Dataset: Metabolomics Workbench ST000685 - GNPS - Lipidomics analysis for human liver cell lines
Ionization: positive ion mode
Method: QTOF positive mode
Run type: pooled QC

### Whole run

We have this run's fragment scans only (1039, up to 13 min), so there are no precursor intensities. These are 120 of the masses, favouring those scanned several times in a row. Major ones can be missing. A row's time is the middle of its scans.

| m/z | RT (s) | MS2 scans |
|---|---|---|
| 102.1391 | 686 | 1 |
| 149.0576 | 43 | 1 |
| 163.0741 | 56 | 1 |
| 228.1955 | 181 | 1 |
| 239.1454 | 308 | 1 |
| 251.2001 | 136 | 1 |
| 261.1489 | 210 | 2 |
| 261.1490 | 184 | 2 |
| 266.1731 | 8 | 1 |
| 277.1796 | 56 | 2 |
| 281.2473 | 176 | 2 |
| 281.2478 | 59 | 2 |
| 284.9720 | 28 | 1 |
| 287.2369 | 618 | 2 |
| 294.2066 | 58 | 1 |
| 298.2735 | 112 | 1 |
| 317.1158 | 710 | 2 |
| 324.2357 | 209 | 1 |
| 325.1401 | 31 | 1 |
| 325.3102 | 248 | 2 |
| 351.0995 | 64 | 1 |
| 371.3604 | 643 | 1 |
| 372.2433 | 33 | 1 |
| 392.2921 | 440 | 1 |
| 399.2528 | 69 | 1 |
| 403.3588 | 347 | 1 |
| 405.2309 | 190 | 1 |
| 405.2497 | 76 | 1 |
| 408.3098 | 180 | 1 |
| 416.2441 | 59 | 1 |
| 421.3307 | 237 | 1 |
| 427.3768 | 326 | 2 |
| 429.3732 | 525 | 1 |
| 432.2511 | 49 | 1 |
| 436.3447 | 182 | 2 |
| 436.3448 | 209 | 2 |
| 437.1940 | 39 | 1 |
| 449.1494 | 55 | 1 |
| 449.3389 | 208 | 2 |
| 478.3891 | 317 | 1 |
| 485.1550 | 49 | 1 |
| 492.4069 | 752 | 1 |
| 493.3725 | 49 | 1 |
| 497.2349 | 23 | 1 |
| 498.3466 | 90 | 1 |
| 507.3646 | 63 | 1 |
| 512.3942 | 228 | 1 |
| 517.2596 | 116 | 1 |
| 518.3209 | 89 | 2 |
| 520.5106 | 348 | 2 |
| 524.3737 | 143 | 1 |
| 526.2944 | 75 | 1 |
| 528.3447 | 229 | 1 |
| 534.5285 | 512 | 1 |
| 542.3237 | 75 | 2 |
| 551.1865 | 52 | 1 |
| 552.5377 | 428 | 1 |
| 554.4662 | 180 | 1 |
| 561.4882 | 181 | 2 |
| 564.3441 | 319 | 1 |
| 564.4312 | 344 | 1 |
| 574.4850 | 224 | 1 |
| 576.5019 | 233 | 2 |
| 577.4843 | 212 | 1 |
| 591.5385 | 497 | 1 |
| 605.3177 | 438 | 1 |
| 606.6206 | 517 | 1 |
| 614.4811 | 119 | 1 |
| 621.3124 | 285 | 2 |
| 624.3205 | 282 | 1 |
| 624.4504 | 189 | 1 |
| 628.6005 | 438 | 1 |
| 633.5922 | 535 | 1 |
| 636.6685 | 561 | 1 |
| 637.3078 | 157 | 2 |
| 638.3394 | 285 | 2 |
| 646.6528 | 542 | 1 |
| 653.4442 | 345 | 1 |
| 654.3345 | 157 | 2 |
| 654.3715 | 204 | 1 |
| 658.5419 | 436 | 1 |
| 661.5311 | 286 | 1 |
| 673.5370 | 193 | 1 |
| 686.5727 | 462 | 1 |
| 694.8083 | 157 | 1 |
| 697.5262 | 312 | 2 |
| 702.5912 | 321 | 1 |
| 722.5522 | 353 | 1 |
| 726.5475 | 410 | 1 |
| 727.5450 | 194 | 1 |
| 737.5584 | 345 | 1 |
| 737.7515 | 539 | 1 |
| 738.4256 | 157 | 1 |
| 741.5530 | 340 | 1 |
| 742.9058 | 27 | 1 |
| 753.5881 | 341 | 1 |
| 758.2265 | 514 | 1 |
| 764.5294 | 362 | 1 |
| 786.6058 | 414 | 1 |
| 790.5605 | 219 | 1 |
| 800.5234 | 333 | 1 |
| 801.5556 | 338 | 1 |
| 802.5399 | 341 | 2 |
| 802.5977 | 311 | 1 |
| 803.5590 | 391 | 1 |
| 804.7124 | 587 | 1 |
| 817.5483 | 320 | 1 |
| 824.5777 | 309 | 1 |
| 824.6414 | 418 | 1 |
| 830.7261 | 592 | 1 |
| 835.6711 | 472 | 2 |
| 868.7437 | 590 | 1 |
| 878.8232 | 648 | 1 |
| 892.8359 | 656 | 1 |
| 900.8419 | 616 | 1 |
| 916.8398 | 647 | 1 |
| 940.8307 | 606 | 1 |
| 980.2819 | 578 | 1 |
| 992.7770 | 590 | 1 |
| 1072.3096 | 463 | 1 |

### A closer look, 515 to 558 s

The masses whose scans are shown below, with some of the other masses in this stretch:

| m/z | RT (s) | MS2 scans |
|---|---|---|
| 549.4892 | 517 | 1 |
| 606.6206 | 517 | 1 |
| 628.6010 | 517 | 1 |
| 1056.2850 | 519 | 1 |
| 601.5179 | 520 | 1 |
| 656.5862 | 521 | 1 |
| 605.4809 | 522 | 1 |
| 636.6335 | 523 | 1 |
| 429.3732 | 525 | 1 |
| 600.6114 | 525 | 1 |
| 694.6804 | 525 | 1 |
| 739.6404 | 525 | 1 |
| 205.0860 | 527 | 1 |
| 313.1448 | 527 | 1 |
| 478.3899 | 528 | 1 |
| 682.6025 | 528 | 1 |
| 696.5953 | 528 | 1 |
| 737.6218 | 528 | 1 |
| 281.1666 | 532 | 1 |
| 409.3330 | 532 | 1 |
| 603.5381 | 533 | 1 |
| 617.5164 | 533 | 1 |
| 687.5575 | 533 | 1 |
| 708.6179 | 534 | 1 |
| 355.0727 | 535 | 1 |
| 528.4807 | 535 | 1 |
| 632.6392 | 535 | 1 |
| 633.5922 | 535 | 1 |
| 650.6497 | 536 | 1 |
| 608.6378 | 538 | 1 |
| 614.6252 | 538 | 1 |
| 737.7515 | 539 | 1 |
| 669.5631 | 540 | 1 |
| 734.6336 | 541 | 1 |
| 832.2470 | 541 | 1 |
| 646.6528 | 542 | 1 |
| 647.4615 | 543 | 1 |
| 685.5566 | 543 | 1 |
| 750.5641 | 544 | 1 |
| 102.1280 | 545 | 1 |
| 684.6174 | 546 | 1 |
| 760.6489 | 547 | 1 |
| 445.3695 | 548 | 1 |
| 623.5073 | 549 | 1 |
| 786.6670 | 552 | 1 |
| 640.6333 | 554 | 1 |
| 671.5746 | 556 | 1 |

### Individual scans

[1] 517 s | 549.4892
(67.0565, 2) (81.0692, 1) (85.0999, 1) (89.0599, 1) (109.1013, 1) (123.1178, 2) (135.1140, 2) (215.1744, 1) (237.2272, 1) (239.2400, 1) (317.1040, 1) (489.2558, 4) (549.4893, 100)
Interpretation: Ion formula probably C35H65O4+.

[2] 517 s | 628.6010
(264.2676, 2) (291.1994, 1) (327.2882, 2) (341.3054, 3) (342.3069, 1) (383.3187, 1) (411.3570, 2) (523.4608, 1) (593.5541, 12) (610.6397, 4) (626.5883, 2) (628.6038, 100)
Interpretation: Composition C40H79NNaO2+; not identified further. Another ion of the same compound would help confirm this.

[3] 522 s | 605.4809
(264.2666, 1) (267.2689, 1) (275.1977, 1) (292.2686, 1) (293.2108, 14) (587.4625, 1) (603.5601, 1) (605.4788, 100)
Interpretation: Ion formula probably C37H65O6+.

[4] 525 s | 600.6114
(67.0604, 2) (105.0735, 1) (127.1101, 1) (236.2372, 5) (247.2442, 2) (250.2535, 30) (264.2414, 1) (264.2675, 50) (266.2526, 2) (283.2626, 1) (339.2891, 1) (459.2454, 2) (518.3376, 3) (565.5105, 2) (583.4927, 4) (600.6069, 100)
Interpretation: Probably Cer 41:1;O2, C41H81NO3, as [M+H-2H2O]+.

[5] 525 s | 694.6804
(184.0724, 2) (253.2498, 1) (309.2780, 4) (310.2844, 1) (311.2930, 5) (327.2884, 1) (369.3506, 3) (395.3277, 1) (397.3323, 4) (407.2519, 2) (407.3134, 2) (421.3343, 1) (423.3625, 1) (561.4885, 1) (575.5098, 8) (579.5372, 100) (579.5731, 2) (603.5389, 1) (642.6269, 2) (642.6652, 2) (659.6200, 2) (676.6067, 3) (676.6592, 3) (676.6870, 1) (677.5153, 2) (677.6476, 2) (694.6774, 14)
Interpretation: Candidate ion formulas, none certain: C44H88NO4+ 0.26.

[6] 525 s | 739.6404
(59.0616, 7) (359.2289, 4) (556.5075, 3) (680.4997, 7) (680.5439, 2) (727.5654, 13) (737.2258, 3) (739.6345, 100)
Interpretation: Ion formula probably C47H83N2O4+. Another ion of the same compound would help confirm this.

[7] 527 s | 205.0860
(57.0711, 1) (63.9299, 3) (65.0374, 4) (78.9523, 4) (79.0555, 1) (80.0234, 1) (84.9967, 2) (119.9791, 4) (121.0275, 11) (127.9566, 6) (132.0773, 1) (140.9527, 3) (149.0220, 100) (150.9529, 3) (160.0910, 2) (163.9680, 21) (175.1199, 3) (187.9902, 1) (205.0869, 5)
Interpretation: Mass differences fit C4H8 to 149.0220. [M+H-H2O]+ of C12H14O4; a weak lead is Monobutyl phthalate, CCCCOC(=O)c1ccccc1C(=O)O or something close to it.
Chance of each structure for C12H14O4 [M+H-H2O]+:
  40% Monobutyl phthalate, CCCCOC(=O)c1ccccc1C(=O)O
  60% not listed

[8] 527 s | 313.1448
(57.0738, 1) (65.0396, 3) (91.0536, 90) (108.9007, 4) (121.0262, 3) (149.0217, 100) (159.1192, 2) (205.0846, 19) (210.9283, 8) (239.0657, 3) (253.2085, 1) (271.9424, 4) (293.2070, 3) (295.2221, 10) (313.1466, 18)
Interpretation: Fragments: 205.0846 C12H13O3+, 149.0217 C8H5O3+, 91.0536 C7H7+. [M+H]+ of C19H20O4; probably Benzyl butyl phthalate, CCCCOC(=O)c1ccccc1C(=O)OCc1ccccc1 or a near isomer. Class: Benzene and substituted derivatives.
Chance of each structure for C19H20O4 [M+H]+:
  45% Benzyl butyl phthalate, CCCCOC(=O)c1ccccc1C(=O)OCc1ccccc1
  55% not listed

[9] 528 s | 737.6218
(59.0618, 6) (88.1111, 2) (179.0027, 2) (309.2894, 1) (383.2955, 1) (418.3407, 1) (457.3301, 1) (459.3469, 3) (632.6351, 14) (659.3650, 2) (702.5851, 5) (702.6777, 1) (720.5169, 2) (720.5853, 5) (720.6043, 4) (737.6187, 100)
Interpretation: Mass differences fit NH3 to 720.5853. Composition C47H81N2O4+; not identified further. Another ion of the same compound would help confirm this.

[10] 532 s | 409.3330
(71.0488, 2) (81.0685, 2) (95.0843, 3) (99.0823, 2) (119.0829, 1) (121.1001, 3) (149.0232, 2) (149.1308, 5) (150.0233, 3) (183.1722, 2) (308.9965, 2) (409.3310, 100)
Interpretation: Ion formula probably C25H45O4+. This scan alone may not settle the call.
Chance of each structure for C25H44O4 [M+H]+:
  8% CC(=CCCC(C)=CCOC1CCCCO1)CCC=C(C)CCC(O)C(C)(C)O
  3% CCCCCCCCC=CCCCCCCCC(=O)OC1(C2(O)CCC2O)CC1
  89% not listed

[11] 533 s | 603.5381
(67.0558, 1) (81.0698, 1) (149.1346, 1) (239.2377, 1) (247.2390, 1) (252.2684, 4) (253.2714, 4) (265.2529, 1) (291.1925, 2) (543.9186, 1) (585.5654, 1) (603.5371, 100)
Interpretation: Ion formula probably C39H71O4+.

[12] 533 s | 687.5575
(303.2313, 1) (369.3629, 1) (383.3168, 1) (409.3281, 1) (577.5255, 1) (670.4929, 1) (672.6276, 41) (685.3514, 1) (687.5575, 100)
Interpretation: Composition C41H76NaO6+; not identified further. Another ion of the same compound would help confirm this.

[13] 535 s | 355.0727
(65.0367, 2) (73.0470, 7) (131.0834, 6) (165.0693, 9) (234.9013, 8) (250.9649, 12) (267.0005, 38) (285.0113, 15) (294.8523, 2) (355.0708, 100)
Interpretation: Likely siloxane background ion.

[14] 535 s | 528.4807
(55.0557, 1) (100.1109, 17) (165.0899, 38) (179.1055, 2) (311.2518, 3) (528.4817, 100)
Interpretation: Low-mass fragments fit 100.1109 C6H14N+. Candidate ion formulas, none certain: C35H62NO2+ 0.81. If right, neutral C35H61NO2, [M+H]+.

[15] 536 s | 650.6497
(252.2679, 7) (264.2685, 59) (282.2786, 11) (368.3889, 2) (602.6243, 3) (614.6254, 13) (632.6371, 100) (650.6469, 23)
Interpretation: Lipid: Cer 18:1;O2/24:0 (C42H83NO3, [M+H]+).

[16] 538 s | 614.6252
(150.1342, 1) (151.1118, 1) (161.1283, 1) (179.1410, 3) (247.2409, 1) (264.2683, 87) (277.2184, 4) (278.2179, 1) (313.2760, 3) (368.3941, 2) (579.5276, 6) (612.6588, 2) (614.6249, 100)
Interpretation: Appears at about the same time as scan 15, and the two masses fit one molecule, C42H83NO3, as [M+H]+ there and [M+H-2H2O]+ here. So this ion is probably C42H80NO+.

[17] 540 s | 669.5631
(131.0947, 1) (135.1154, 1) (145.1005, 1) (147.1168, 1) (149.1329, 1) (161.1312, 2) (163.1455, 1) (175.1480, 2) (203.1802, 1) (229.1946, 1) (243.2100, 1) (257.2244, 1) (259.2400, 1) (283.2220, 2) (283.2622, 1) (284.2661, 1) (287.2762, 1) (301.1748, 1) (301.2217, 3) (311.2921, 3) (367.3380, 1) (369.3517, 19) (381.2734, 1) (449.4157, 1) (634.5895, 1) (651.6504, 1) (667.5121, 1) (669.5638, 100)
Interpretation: Tentatively the lipid CE 18:3 (C45H74O2, [M+Na]+).

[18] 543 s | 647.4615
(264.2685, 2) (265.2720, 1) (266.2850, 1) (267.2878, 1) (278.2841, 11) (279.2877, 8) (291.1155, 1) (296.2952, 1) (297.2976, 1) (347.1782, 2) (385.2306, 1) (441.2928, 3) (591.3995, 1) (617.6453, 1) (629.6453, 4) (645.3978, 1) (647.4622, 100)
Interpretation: Ion formula probably C42H64O3P+.

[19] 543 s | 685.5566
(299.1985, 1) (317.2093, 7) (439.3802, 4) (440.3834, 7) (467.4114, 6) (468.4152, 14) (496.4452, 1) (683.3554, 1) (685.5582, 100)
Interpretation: Candidate ion formulas, none certain: C40H78O6P+ 0.44.

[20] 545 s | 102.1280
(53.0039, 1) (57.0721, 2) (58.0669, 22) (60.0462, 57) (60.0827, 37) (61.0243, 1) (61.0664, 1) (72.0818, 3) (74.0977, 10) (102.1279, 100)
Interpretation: Fragment formulas: 74.0977 C4H12N+, 72.0818 C4H10N+. Ion formula probably C6H16N+. Much of the strong signal is not assigned to this ion.

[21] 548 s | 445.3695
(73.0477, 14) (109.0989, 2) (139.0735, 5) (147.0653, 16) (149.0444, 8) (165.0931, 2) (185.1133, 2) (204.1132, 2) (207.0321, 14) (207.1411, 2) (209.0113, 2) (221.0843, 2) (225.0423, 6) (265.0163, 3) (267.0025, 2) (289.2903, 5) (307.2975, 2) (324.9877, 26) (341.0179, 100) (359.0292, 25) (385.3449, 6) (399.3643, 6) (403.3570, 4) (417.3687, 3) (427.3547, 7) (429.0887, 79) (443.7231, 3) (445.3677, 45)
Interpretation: Likely siloxane background ion.

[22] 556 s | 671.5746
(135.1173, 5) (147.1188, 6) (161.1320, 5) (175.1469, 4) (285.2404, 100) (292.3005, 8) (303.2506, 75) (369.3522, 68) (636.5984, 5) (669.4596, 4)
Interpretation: Candidate ion formulas, none certain: C42H75N2O4+ 0.14.

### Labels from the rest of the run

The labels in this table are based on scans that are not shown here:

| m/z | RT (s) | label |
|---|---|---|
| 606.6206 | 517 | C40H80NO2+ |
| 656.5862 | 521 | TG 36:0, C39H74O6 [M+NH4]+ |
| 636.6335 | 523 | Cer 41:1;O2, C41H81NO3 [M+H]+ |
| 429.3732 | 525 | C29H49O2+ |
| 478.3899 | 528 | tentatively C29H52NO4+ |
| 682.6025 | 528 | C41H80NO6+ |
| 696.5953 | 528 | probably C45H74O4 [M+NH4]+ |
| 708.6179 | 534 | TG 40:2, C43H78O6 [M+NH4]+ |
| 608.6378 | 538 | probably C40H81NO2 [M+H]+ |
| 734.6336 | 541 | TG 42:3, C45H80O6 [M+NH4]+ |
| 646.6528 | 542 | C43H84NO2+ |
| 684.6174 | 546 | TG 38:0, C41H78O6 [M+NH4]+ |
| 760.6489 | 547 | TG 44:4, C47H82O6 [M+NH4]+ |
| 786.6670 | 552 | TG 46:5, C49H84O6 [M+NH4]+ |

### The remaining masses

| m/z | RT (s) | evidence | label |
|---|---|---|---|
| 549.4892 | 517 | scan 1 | tentatively C35H65O4+ |
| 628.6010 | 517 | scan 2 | probably C40H79NNaO2+ |
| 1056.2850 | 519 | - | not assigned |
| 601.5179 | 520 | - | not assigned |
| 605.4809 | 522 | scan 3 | tentatively C37H65O6+ |
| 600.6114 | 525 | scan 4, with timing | probably [M+H-2H2O]+ of the molecule that gives 636.6335 (Cer 41:1;O2) |
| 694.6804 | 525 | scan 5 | not assigned |
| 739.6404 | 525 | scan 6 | tentatively C47H83N2O4+ |
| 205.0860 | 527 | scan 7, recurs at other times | tentatively Monobutyl phthalate or an isomer, C12H14O4 [M+H-H2O]+, usually a lab contaminant (perhaps background, or a peak's tail) |
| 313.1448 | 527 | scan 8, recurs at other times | likely Benzyl butyl phthalate or an isomer, C19H20O4 [M+H]+, usually a lab contaminant (perhaps background, or a peak's tail) |
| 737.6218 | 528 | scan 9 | probably C47H81N2O4+ |
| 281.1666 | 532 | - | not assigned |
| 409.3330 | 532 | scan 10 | tentatively C25H45O4+ |
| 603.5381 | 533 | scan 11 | tentatively C39H71O4+ |
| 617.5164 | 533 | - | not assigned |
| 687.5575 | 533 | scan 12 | probably C41H76NaO6+ |
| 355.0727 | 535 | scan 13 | probably a siloxane background ion |
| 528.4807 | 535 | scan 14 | not assigned |
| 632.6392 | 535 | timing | probably [M+H-H2O]+ of the molecule that gives 650.6497 (Cer 18:1;O2/24:0) |
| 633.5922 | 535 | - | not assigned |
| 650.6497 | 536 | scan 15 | Cer 18:1;O2/24:0, C42H83NO3 [M+H]+ |
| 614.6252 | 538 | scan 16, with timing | probably [M+H-2H2O]+ of the molecule that gives 650.6497 (Cer 18:1;O2/24:0) |
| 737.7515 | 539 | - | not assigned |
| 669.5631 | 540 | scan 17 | tentatively CE 18:3, C45H74O2 [M+Na]+ |
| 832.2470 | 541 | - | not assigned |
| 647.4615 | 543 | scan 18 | tentatively C42H64O3P+ |
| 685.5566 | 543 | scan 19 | not assigned |
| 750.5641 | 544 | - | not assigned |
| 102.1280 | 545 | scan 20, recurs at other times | tentatively C6H16N+ (the spectrum may be mixed) (perhaps background, or a peak's tail) |
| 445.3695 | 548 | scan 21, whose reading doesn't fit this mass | not assigned |
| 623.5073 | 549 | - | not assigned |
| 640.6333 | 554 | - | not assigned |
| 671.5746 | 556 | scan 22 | not assigned |

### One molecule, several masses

- At 523 s, 2 masses probably come from one molecule, Cer 41:1;O2 (C41H81NO3): 636.6335 [M+H]+ and 600.6114 [M+H-2H2O]+.
- At 536 s, 3 masses probably come from one molecule, Cer 18:1;O2/24:0 (C42H83NO3): 650.6497 [M+H]+, 632.6392 [M+H-H2O]+ and 614.6252 [M+H-2H2O]+.